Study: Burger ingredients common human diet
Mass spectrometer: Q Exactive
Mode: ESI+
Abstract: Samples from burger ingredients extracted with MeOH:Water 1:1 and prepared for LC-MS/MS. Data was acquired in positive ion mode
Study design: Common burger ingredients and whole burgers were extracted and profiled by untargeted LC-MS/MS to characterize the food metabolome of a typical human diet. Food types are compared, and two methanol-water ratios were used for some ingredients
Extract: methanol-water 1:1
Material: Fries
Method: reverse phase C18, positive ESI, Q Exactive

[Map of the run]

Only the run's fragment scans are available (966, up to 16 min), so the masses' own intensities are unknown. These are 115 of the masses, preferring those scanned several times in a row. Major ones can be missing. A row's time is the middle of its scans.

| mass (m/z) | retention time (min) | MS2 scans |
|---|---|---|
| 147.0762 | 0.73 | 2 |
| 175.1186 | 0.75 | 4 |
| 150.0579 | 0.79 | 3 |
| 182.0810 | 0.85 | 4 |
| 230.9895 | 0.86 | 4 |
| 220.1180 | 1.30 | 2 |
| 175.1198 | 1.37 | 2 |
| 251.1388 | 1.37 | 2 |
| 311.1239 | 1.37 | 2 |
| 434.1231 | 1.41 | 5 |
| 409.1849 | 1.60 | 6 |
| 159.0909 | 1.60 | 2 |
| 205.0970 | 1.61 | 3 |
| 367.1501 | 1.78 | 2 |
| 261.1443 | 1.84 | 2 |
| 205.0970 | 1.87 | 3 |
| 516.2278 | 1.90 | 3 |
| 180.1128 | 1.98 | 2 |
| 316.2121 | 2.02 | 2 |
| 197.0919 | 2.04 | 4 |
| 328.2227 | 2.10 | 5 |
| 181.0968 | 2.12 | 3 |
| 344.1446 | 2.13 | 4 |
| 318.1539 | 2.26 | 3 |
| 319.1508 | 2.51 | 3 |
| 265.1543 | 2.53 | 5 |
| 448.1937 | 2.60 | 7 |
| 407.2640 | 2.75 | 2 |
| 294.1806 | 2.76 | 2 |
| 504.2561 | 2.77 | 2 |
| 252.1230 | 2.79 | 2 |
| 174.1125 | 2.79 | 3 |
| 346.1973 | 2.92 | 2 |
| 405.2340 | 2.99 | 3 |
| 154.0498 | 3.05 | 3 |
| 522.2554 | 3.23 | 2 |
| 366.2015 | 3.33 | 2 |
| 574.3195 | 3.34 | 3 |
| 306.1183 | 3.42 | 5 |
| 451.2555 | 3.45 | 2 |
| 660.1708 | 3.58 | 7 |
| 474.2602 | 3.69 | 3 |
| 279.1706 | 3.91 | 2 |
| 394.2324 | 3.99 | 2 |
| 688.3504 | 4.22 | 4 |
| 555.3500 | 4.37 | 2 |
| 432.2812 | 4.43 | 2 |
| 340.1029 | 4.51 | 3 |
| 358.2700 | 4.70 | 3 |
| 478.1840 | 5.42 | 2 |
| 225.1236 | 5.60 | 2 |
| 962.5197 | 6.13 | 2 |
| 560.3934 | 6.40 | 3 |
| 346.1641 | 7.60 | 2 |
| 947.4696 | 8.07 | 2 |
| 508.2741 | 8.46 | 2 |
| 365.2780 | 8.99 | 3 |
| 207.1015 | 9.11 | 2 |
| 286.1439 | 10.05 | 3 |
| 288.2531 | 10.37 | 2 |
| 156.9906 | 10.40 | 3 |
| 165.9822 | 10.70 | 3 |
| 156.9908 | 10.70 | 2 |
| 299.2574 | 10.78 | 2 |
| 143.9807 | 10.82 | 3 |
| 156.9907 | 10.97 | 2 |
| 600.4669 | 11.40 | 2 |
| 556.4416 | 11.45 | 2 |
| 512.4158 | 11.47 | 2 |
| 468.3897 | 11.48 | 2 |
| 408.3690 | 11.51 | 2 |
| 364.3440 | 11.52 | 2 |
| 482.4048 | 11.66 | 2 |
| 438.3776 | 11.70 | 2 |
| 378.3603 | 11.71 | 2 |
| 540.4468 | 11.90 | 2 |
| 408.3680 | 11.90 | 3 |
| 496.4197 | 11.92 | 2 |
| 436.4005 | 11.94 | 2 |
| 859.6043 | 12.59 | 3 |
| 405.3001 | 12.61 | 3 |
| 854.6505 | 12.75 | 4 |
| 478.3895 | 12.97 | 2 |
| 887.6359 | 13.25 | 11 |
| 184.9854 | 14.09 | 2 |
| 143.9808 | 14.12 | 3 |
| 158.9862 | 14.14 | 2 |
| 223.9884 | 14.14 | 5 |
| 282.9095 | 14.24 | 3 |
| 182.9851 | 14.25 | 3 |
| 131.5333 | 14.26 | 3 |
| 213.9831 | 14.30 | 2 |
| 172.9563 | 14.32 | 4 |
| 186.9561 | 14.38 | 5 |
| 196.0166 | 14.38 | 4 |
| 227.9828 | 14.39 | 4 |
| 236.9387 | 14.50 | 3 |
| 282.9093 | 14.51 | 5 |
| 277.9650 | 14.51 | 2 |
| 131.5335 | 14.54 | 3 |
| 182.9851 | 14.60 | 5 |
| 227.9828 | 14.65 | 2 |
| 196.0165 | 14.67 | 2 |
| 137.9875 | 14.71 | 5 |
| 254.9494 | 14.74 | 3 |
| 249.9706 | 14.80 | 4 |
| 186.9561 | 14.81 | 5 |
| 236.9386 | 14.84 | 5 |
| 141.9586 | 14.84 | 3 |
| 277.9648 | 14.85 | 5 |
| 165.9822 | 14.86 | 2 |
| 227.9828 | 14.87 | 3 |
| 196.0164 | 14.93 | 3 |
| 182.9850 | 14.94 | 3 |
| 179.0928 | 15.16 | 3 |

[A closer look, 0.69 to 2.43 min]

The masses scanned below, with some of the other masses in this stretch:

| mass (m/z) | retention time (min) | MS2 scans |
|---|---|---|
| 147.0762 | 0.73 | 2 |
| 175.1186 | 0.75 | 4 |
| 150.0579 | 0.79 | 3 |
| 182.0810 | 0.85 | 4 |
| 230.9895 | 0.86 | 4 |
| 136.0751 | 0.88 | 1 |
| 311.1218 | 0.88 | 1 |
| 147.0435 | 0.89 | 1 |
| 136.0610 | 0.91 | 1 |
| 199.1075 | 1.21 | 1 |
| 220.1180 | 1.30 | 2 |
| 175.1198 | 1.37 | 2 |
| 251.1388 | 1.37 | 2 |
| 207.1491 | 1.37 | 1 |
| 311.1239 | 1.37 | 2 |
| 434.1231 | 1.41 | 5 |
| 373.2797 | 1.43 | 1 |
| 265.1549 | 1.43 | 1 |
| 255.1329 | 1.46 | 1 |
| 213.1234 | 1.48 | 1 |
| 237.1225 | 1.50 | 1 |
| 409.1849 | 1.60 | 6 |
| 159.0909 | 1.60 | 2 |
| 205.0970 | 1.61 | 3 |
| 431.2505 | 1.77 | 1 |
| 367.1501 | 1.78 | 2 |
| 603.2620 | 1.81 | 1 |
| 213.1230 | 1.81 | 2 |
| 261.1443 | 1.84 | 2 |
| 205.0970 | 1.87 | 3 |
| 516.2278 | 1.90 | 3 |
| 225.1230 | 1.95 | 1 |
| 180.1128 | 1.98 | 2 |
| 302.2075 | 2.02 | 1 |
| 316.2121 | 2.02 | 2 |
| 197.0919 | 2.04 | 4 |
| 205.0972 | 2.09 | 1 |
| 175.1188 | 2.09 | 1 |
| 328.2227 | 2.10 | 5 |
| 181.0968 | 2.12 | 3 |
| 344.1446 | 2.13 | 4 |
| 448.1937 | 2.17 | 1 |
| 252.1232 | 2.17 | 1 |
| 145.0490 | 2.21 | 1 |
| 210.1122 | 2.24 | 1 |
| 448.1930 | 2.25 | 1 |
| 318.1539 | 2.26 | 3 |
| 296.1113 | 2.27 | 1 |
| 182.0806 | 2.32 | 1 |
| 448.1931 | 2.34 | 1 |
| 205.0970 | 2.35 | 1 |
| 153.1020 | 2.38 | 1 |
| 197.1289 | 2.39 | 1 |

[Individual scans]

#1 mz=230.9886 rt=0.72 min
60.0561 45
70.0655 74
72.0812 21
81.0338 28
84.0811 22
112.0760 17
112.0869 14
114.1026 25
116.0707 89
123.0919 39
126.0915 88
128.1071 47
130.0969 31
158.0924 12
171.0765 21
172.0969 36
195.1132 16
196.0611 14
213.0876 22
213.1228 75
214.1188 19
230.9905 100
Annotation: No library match. Formula: undetermined.

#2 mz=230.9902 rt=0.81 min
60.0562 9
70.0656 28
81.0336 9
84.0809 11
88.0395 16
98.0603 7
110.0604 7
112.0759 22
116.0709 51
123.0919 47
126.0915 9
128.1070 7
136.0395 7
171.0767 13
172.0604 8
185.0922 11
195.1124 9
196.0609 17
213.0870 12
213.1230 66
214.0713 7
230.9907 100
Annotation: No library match. Formula: undetermined.

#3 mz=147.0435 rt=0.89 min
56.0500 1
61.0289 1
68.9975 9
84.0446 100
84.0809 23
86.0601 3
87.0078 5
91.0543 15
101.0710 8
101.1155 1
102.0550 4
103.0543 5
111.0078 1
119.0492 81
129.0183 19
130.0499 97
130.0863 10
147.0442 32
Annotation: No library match. Formula: undetermined. Losses from the precursor: CO to 119.0492. Low-mass fragments fit 91.0543 C7H7+, 84.0809 C5H10N+, 84.0446 C4H6NO+.

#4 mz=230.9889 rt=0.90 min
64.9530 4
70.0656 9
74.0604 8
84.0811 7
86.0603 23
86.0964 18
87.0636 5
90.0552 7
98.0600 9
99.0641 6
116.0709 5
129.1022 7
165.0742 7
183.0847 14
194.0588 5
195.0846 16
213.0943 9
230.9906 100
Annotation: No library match. Formula: undetermined.

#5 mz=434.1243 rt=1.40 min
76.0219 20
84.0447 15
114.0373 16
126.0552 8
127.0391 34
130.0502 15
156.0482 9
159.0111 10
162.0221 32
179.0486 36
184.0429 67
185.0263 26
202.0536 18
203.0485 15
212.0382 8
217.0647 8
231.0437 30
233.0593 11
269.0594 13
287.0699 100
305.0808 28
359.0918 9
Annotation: Ion C16H24N3O9S+, likely [M+H]+ of C16H23N3O9S; structure open. Likely class: Carboxylic acids and derivatives.
Peaks:
- 76.0219 = C2H6NS+
- 84.0447 = C4H6NO+
- 114.0373 = C5H8NS+
- 126.0552 = C6H8NO2+
- 127.0391 = C6H7O3+
- 130.0502 = C5H8NO3+
- 156.0482 = C7H10NOS+
- 159.0111 = C6H7O3S+
- 162.0221 = C5H8NO3S+
- 184.0429 = C8H10NO2S+
- 185.0263 = C8H9O3S+
- 202.0536 = C8H12NO3S+
- 212.0382 = C9H10NO3S+
- 231.0437 = C8H11N2O4S+
- 269.0594 = C11H13N2O4S+ (C5H11NO5 lost)
- 287.0699 = C11H15N2O5S+ (C5H9NO4 lost)
- 305.0808 = C11H17N2O6S+ (C5H7NO3 lost)
- 359.0918 = C14H19N2O7S+ (C2H5NO2 lost)

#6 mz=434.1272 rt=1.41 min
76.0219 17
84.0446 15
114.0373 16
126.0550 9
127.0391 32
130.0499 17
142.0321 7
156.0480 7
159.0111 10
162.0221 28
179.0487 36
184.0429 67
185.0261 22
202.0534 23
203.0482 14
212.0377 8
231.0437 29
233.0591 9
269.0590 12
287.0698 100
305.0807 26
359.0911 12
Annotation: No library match. Ranked ion formulas (unconfirmed): C21H24NO7S+ 0.33. Low-mass fragments fit 130.0499 C5H8NO3+, 84.0446 C4H6NO+.

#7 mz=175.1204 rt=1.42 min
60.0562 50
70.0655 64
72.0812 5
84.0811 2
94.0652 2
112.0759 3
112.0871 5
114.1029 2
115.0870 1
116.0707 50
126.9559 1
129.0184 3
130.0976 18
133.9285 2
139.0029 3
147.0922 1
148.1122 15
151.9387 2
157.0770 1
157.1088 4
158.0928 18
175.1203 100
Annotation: [M+H]+ of C6H14N4O2; best candidate, uncertain: Arginine, NC(N)=NCCCC(N)C(=O)O. Likely class: Carboxylic acids and derivatives.
Candidates for C6H14N4O2 [M+H]+, with the chance of each:
- Arginine, NC(N)=NCCCC(N)C(=O)O (0.68)
- not listed (0.32)
Peaks:
- 70.0655 = C4H8N+ (C2H7N3O2 lost)
- 72.0812 = C4H10N+ (C2H5N3O2 lost)
- 112.0871 = C5H10N3+ (CH5NO2 lost)
- 116.0707 = C5H10NO2+ (CH5N3 lost)
- 130.0976 = C5H12N3O+ (CH3NO lost)
- 157.1088 = C6H13N4O+ (H2O lost)
- 158.0928 = C6H12N3O2+ (NH3 lost)
- 175.1203 = C6H15N4O2+ precursor

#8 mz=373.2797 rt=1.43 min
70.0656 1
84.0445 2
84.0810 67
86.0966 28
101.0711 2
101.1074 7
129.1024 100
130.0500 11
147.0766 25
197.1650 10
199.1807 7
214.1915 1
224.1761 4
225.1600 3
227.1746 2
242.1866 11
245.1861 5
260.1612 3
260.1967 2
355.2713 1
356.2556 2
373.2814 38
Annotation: [M+H]+ of C18H36N4O4; a weak lead is Leu-Lys-Leu, CC(C)CC(N)C(=O)NC(CCCCN)C(=O)NC(CC(C)C)C(=O)O or something close to it. Likely class: Polypeptides.
Peaks:
- 84.0810 = C5H10N+
- 86.0966 = C5H12N+
- 101.1074 = C5H13N2+
- 129.1024 = C6H13N2O+
- 130.0500 = C5H8NO3+
- 147.0766 = C5H11N2O3+
- 197.1650 = C11H21N2O+ (C7H16N2O3 lost)
- 199.1807 = C11H23N2O+ (C7H14N2O3 lost)
- 224.1761 = C12H22N3O+ (C6H15NO3 lost)
- 242.1866 = C12H24N3O2+ (C6H13NO2 lost)
- 245.1861 = C12H25N2O3+ (C6H12N2O lost)
- 373.2814 = C18H37N4O4+ precursor

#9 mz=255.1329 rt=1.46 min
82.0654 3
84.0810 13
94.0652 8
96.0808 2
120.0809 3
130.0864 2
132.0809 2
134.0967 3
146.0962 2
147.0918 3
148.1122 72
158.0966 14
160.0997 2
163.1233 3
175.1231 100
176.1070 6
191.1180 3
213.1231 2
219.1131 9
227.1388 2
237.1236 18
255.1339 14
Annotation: [M+H]+ of C12H18N2O4, probably pyrraline, NC(CCCCn1c(C=O)ccc1CO)C(=O)O. Likely class: Carboxylic acids and derivatives.
Candidates for C12H18N2O4 [M+H]+, with the chance of each:
- pyrraline, NC(CCCCn1c(C=O)ccc1CO)C(=O)O (0.70)
- NC(CCCCc1cc(CO)[nH]c1C=O)C(=O)O (0.04)
- not listed (0.26)
Peaks:
- 84.0810 = C5H10N+ (C7H9NO4 lost)
- 94.0652 = C6H8N+ (C6H11NO4 lost)
- 148.1122 = C10H14N+ (C2H5NO4 lost)
- 158.0966 = C11H12N+
- 175.1231 = C11H15N2+ (CH4O4 lost)
- 176.1070 = C11H14NO+ (CH5NO3 lost)
- 219.1131 = C12H15N2O2+ (2 H2O lost)
- 237.1236 = C12H17N2O3+ (H2O lost)
- 255.1339 = C12H19N2O4+ precursor

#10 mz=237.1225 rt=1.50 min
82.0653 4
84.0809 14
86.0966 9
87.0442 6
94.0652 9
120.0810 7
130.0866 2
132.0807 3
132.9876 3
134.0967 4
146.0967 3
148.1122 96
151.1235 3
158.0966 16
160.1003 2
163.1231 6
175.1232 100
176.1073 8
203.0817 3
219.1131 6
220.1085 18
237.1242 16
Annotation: Comes out with scan 9, and the two masses fit one molecule, C12H18N2O4, as [M+H]+ there and [M+H-H2O]+ here. The ion is then C12H17N2O3+.
Candidates for C12H18N2O4 [M+H-H2O]+, with the chance of each:
- pyrraline, NC(CCCCn1c(C=O)ccc1CO)C(=O)O (0.25)
- not listed (0.75)
Peaks:
- 82.0653 = C5H8N+ (C7H9NO3 lost)
- 84.0809 = C5H10N+ (C7H7NO3 lost)
- 86.0966 = C5H12N+ (C7H5NO3 lost)
- 87.0442 = C4H7O2+ (C8H10N2O lost)
- 94.0652 = C6H8N+ (C6H9NO3 lost)
- 120.0810 = C8H10N+ (C4H7NO3 lost)
- 134.0967 = C9H12N+ (C3H5NO3 lost)
- 148.1122 = C10H14N+ (C2H3NO3 lost)
- 158.0966 = C11H12N+ (CH5NO3 lost)
- 163.1231 = C10H15N2+ (C2H2O3 lost)
- 175.1232 = C11H15N2+ (CH2O3 lost)
- 176.1073 = C11H14NO+ (CH3NO2 lost)
- 219.1131 = C12H15N2O2+ (H2O lost)
- 237.1242 = C12H17N2O3+ precursor

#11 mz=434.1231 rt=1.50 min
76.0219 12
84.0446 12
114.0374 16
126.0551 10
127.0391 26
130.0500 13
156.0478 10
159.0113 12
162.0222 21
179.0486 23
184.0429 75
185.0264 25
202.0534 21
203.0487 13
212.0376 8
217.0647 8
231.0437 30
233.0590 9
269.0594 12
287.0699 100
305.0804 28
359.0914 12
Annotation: Ion C16H24N3O9S+, likely [M+H]+ of C16H23N3O9S; structure open. Likely class: Carboxylic acids and derivatives.
Peaks:
- 76.0219 = C2H6NS+
- 84.0446 = C4H6NO+
- 114.0374 = C5H8NS+
- 126.0551 = C6H8NO2+
- 127.0391 = C6H7O3+
- 130.0500 = C5H8NO3+
- 156.0478 = C7H10NOS+
- 159.0113 = C6H7O3S+
- 162.0222 = C5H8NO3S+
- 184.0429 = C8H10NO2S+
- 185.0264 = C8H9O3S+
- 202.0534 = C8H12NO3S+
- 212.0376 = C9H10NO3S+
- 231.0437 = C8H11N2O4S+
- 269.0594 = C11H13N2O4S+ (C5H11NO5 lost)
- 287.0699 = C11H15N2O5S+ (C5H9NO4 lost)
- 305.0804 = C11H17N2O6S+ (C5H7NO3 lost)
- 359.0914 = C14H19N2O7S+ (C2H5NO2 lost)

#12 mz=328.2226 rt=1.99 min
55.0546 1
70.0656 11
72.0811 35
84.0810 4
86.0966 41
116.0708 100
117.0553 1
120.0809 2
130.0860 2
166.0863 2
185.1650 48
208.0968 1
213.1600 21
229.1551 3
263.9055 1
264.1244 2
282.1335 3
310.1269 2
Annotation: Ion C16H30N3O4+, likely [M+H]+ of C16H29N3O4; structure open. Likely class: Carboxylic acids and derivatives.
Candidates for C16H29N3O4 [M+H]+, with the chance of each:
- Ile-Val-Pro, CCC(C)C(N)C(=O)NC(C(=O)N1CCCC1C(=O)O)C(C)C (0.10)
- Val-Ile-Pro, CCC(C)C(NC(=O)C(N)C(C)C)C(=O)N1CCCC1C(=O)O (0.08)
- Leu-Val-Pro, CC(C)CC(N)C(=O)NC(C(=O)N1CCCC1C(=O)O)C(C)C (0.06)
- Val-Leu-Pro, CC(C)CC(NC(=O)C(N)C(C)C)C(=O)N1CCCC1C(=O)O (0.04)
- not listed (0.72)
Peaks:
- 70.0656 = C4H8N+
- 72.0811 = C4H10N+
- 86.0966 = C5H12N+
- 116.0708 = C5H10NO2+
- 185.1650 = C10H21N2O+ (C6H9NO3 lost)
- 213.1600 = C11H21N2O2+ (C5H9NO2 lost)

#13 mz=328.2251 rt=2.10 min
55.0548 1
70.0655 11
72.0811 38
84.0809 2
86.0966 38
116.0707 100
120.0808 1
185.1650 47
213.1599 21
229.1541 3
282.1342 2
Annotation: Ion C16H30N3O4+, likely [M+H]+ of C16H29N3O4; structure open. Likely class: Carboxylic acids and derivatives.
Candidates for C16H29N3O4 [M+H]+, with the chance of each:
- Ile-Val-Pro, CCC(C)C(N)C(=O)NC(C(=O)N1CCCC1C(=O)O)C(C)C (0.10)
- Val-Ile-Pro, CCC(C)C(NC(=O)C(N)C(C)C)C(=O)N1CCCC1C(=O)O (0.08)
- Leu-Val-Pro, CC(C)CC(N)C(=O)NC(C(=O)N1CCCC1C(=O)O)C(C)C (0.06)
- Val-Leu-Pro, CC(C)CC(NC(=O)C(N)C(C)C)C(=O)N1CCCC1C(=O)O (0.04)
- not listed (0.72)
Peaks:
- 70.0655 = C4H8N+
- 72.0811 = C4H10N+
- 86.0966 = C5H12N+
- 116.0707 = C5H10NO2+
- 185.1650 = C10H21N2O+ (C6H9NO3 lost)
- 213.1599 = C11H21N2O2+ (C5H9NO2 lost)

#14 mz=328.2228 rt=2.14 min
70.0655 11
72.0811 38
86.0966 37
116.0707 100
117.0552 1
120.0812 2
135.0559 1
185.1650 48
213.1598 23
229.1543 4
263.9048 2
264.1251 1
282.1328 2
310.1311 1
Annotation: Ion C16H30N3O4+, likely [M+H]+ of C16H29N3O4; structure open. Likely class: Carboxylic acids and derivatives.
Candidates for C16H29N3O4 [M+H]+, with the chance of each:
- Ile-Val-Pro, CCC(C)C(N)C(=O)NC(C(=O)N1CCCC1C(=O)O)C(C)C (0.10)
- Val-Ile-Pro, CCC(C)C(NC(=O)C(N)C(C)C)C(=O)N1CCCC1C(=O)O (0.08)
- Leu-Val-Pro, CC(C)CC(N)C(=O)NC(C(=O)N1CCCC1C(=O)O)C(C)C (0.06)
- Val-Leu-Pro, CC(C)CC(NC(=O)C(N)C(C)C)C(=O)N1CCCC1C(=O)O (0.04)
- not listed (0.72)
Peaks:
- 70.0655 = C4H8N+
- 72.0811 = C4H10N+
- 86.0966 = C5H12N+
- 116.0707 = C5H10NO2+
- 185.1650 = C10H21N2O+ (C6H9NO3 lost)
- 213.1598 = C11H21N2O2+ (C5H9NO2 lost)
- 229.1543 = C11H21N2O3+ (C5H9NO lost)

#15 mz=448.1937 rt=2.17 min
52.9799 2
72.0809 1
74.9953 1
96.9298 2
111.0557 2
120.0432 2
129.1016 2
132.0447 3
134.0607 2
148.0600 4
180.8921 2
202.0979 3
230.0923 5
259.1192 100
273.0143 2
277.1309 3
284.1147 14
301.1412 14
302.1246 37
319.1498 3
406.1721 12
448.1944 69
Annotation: [M+H]+ of C19H25N7O6; best candidate, uncertain: NC1=NC2NCC(CNc3ccc(C(=O)NC(CCC(=O)O)C(=O)O)cc3)NC2C(=O)N1. Likely class: Carboxylic acids and derivatives.
Candidates for C19H25N7O6 [M+H]+, with the chance of each:
- NC1=NC2NCC(CNc3ccc(C(=O)NC(CCC(=O)O)C(=O)O)cc3)NC2C(=O)N1 (0.60)
- not listed (0.40)
Peaks:
- 230.0923 = C12H12N3O2+
- 302.1246 = C14H16N5O3+ (C5H10N2O3 lost)
- 406.1721 = C18H24N5O6+ (CH2N2 lost)
- 448.1944 = C19H26N7O6+ precursor

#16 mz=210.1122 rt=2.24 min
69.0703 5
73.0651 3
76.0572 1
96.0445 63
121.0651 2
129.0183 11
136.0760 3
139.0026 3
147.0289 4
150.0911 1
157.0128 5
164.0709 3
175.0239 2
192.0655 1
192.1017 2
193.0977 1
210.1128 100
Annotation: Ion formula probably C11H16NO3+.
Candidates for C11H15NO3 [M+H]+, with the chance of each:
- 6-(4-oxo-1-pyridinyl)hexanoic acid, O=C(O)CCCCCn1ccc(=O)cc1 (0.11)
- 6-pyridin-3-yloxyhexanoic acid, O=C(O)CCCCCOc1cccnc1 (0.05)
- not listed (0.84)
Peaks:
- 69.0703 = C5H9+ (C6H7NO3 lost)
- 73.0651 = C4H9O+ (C7H7NO2 lost)
- 96.0445 = C5H6NO+ (C6H10O2 lost)
- 136.0760 = C8H10NO+ (C3H6O2 lost)
- 164.0709 = C9H10NO2+ (C2H6O lost)
- 210.1128 = C11H16NO3+ precursor

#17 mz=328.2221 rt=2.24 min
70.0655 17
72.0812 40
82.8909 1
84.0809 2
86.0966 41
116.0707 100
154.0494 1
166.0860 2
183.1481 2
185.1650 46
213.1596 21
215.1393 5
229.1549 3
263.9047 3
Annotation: Ion C16H30N3O4+, likely [M+H]+ of C16H29N3O4; structure open. Likely class: Carboxylic acids and derivatives.
Candidates for C16H29N3O4 [M+H]+, with the chance of each:
- Ile-Val-Pro, CCC(C)C(N)C(=O)NC(C(=O)N1CCCC1C(=O)O)C(C)C (0.10)
- Val-Ile-Pro, CCC(C)C(NC(=O)C(N)C(C)C)C(=O)N1CCCC1C(=O)O (0.08)
- Leu-Val-Pro, CC(C)CC(N)C(=O)NC(C(=O)N1CCCC1C(=O)O)C(C)C (0.06)
- Val-Leu-Pro, CC(C)CC(NC(=O)C(N)C(C)C)C(=O)N1CCCC1C(=O)O (0.04)
- not listed (0.72)
Peaks:
- 70.0655 = C4H8N+
- 72.0812 = C4H10N+
- 86.0966 = C5H12N+
- 116.0707 = C5H10NO2+
- 185.1650 = C10H21N2O+ (C6H9NO3 lost)
- 213.1596 = C11H21N2O2+ (C5H9NO2 lost)
- 215.1393 = C10H19N2O3+ (C6H11NO lost)

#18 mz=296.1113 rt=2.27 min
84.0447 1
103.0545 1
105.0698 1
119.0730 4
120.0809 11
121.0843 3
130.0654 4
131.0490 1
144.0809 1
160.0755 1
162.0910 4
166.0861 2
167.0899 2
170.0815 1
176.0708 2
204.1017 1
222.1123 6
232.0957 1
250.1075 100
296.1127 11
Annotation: Ion C14H18NO6+, likely [M+H]+ of C14H17NO6; structure open. Likely class: Carboxylic acids and derivatives.
Candidates for C14H17NO6 [M+H]+, with the chance of each:
- 2-[[(1R)-1-carboxy-2-phenylethyl]amino]pentanedioic acid, O=C(O)CCC(NC(Cc1ccccc1)C(=O)O)C(=O)O (0.11)
- not listed (0.89)
Peaks:
- 120.0809 = C8H10N+ (C6H8O6 lost)
- 162.0910 = C10H12NO+ (C4H6O5 lost)
- 222.1123 = C12H16NO3+ (C2H2O3 lost)
- 250.1075 = C13H16NO4+ (CH2O2 lost)
- 296.1127 = C14H18NO6+ precursor

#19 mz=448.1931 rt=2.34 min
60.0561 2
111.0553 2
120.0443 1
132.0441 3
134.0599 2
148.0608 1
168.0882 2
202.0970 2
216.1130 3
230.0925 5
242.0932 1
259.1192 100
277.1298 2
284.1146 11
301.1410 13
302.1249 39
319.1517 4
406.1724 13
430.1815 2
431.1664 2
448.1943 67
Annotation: [M+H]+ of C19H25N7O6; best candidate, uncertain: NC1=NC2NCC(CNc3ccc(C(=O)NC(CCC(=O)O)C(=O)O)cc3)NC2C(=O)N1. Likely class: Carboxylic acids and derivatives.
Candidates for C19H25N7O6 [M+H]+, with the chance of each:
- NC1=NC2NCC(CNc3ccc(C(=O)NC(CCC(=O)O)C(=O)O)cc3)NC2C(=O)N1 (0.60)
- not listed (0.40)
Peaks:
- 230.0925 = C12H12N3O2+
- 302.1249 = C14H16N5O3+ (C5H10N2O3 lost)
- 406.1724 = C18H24N5O6+ (CH2N2 lost)
- 448.1943 = C19H26N7O6+ precursor

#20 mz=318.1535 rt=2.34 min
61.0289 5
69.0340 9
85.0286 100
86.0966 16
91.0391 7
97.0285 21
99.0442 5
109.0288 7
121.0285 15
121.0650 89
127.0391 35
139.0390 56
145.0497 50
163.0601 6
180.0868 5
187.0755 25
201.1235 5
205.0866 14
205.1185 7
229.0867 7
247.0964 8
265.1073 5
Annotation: Ion C14H24NO7+, likely [M+NH4]+ of C14H20O7; structure open.
Candidates for C14H20O7 [M+NH4]+, with the chance of each:
- Salidroside, OCC1OC(OCCc2ccc(O)cc2)C(O)C(O)C1O (0.18)
- OCCc1ccc(OC2OC(CO)C(O)C(O)C2O)cc1 (0.13)
- not listed (0.69)
Peaks:
- 61.0289 = C2H5O2+
- 69.0340 = C4H5O+
- 85.0286 = C4H5O2+
- 91.0391 = C3H7O3+
- 97.0285 = C5H5O2+
- 99.0442 = C5H7O2+
- 109.0288 = C6H5O2+
- 121.0285 = C7H5O2+
- 121.0650 = C8H9O+ (C6H15NO6 lost)
- 127.0391 = C6H7O3+ (C8H17NO4 lost)
- 139.0390 = C7H7O3+ (C7H17NO4 lost)
- 145.0497 = C6H9O4+ (C8H15NO3 lost)
- 163.0601 = C6H11O5+ (C8H13NO2 lost)
- 180.0868 = C6H14NO5+ (C8H10O2 lost)
- 187.0755 = C12H11O2+
- 205.0866 = C12H13O3+
- 229.0867 = C14H13O3+
- 247.0964 = C14H15O4+
- 265.1073 = C14H17O5+ (2 H2O + NH3 lost)

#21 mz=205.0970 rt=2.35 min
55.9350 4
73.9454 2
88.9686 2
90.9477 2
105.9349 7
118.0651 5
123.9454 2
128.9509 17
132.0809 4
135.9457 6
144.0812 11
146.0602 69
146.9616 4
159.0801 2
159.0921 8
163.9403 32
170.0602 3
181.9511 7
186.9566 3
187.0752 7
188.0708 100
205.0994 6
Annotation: [M+H]+ of C11H12N2O2, probably Tryptophan, NC(Cc1c[nH]c2ccccc12)C(=O)O. Likely class: Indoles and derivatives.
Candidates for C11H12N2O2 [M+H]+, with the chance of each:
- Tryptophan, NC(Cc1c[nH]c2ccccc12)C(=O)O (0.82)
- not listed (0.18)
Peaks:
- 118.0651 = C8H8N+ (C3H5NO2 lost)
- 132.0809 = C9H10N+ (C2H3NO2 lost)
- 144.0812 = C10H10N+ (CH3NO2 lost)
- 146.0602 = C9H8NO+ (C2H5NO lost)
- 159.0921 = C10H11N2+ tryptophan immonium
- 188.0708 = C11H10NO2+ (NH3 lost)
- 205.0994 = C11H13N2O2+ precursor

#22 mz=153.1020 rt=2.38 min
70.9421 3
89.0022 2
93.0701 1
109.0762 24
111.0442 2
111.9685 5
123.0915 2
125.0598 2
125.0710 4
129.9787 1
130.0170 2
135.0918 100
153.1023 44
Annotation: Ion formula C8H13N2O+; adduct and structure open.
Peaks:
- 109.0762 = C6H9N2+ (C2H4O lost)
- 135.0918 = C8H11N2+ (H2O lost)
- 153.1023 = C8H13N2O+ precursor

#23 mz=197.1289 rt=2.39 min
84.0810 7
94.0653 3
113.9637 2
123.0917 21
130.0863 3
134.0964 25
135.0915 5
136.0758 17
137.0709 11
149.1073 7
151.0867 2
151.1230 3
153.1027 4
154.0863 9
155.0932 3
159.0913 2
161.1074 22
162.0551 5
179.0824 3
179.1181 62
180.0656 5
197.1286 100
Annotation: Ion formula C10H17N2O2+; adduct and structure open.
Peaks:
- 84.0810 = C5H10N+ (C5H7NO2 lost)
- 94.0653 = C6H8N+ (C4H9NO2 lost)
- 123.0917 = C7H11N2+ (C3H6O2 lost)
- 130.0863 = C6H12NO2+ (C4H5N lost)
- 134.0964 = C9H12N+ (CH5NO2 lost)
- 135.0915 = C8H11N2+ (C2H6O2 lost)
- 136.0758 = C8H10NO+ (C2H7NO lost)
- 137.0709 = C7H9N2O+ (C3H8O lost)
- 149.1073 = C9H13N2+ (CH4O2 lost)
- 151.1230 = C9H15N2+ (CH2O2 lost)
- 153.1027 = C8H13N2O+ (C2H4O lost)
- 154.0863 = C8H12NO2+ (C2H5N lost)
- 161.1074 = C10H13N2+ (2 H2O lost)
- 179.1181 = C10H15N2O+ (H2O lost)
- 197.1286 = C10H17N2O2+ precursor

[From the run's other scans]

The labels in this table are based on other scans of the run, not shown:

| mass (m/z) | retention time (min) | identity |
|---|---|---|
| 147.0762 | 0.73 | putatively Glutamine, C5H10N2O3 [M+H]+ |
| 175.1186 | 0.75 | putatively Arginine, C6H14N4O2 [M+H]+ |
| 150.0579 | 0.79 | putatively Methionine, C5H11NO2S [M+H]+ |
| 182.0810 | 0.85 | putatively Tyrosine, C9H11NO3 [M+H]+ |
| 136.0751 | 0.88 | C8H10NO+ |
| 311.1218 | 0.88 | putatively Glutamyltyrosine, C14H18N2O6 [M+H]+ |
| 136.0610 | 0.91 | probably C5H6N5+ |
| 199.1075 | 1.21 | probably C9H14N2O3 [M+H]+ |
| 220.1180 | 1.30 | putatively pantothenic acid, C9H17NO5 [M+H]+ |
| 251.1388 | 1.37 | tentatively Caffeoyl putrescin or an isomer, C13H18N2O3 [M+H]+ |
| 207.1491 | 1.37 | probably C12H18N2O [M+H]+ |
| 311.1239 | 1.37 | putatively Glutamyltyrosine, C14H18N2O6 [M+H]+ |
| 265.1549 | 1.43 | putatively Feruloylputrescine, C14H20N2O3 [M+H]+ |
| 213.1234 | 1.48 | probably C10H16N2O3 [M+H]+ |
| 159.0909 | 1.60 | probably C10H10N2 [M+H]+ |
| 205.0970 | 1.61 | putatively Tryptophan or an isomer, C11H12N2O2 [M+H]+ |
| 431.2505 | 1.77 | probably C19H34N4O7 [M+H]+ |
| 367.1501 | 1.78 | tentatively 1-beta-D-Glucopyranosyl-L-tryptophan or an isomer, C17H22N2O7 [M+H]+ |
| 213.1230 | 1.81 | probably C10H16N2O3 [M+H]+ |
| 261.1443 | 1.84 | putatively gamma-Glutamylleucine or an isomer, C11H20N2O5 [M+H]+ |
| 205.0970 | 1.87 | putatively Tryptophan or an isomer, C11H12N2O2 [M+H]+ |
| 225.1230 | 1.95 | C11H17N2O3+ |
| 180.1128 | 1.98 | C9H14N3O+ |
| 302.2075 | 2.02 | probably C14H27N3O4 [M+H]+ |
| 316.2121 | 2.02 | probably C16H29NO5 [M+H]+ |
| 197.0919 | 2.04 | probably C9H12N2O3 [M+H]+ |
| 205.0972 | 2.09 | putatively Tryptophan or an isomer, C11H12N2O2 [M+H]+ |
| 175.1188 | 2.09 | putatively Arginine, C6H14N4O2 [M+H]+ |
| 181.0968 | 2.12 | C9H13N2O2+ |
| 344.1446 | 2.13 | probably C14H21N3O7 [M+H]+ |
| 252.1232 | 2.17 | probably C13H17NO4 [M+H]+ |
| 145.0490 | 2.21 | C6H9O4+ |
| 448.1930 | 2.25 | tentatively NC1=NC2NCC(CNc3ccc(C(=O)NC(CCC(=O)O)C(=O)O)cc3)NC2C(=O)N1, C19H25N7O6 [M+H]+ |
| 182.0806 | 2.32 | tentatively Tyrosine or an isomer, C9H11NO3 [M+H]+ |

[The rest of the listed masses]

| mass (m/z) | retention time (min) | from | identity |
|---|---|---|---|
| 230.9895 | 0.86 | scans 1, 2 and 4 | unassigned |
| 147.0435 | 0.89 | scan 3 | unassigned |
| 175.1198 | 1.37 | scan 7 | tentatively Arginine, C6H14N4O2 [M+H]+ |
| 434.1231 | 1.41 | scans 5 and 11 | probably C16H23N3O9S [M+H]+ |
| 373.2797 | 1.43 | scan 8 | tentatively Leu-Lys-Leu or an isomer, C18H36N4O4 [M+H]+ |
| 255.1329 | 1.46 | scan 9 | likely pyrraline, C12H18N2O4 [M+H]+ |
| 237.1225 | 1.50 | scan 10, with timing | probably [M+H-H2O]+ of the molecule that gives 255.1329 (likely pyrraline) |
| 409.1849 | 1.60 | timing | probably [2M+H]+ of the molecule that gives 205.0970 (putatively Tryptophan or an isomer) |
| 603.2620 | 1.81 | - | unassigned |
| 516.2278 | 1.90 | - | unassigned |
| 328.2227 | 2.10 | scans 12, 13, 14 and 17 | probably C16H29N3O4 [M+H]+ |
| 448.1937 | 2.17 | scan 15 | tentatively NC1=NC2NCC(CNc3ccc(C(=O)NC(CCC(=O)O)C(=O)O)cc3)NC2C(=O)N1, C19H25N7O6 [M+H]+ |
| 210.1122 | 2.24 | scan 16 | tentatively C11H16NO3+ |
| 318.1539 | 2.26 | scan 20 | probably C14H20O7 [M+NH4]+ |
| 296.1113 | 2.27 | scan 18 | probably C14H17NO6 [M+H]+ |
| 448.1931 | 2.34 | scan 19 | tentatively NC1=NC2NCC(CNc3ccc(C(=O)NC(CCC(=O)O)C(=O)O)cc3)NC2C(=O)N1, C19H25N7O6 [M+H]+ |
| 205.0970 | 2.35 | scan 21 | likely Tryptophan, C11H12N2O2 [M+H]+ |
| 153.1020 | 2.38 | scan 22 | C8H13N2O+ |
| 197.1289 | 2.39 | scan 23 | C10H17N2O2+ |

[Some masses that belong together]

- At 1.46 min, 2 masses probably come from one molecule, likely pyrraline (C12H18N2O4): 255.1329 [M+H]+ and 237.1225 [M+H-H2O]+.
- At 1.61 min, 2 masses probably come from one molecule, putatively Tryptophan or an isomer (C11H12N2O2): 205.0970 [M+H]+ and 409.1849 [2M+H]+.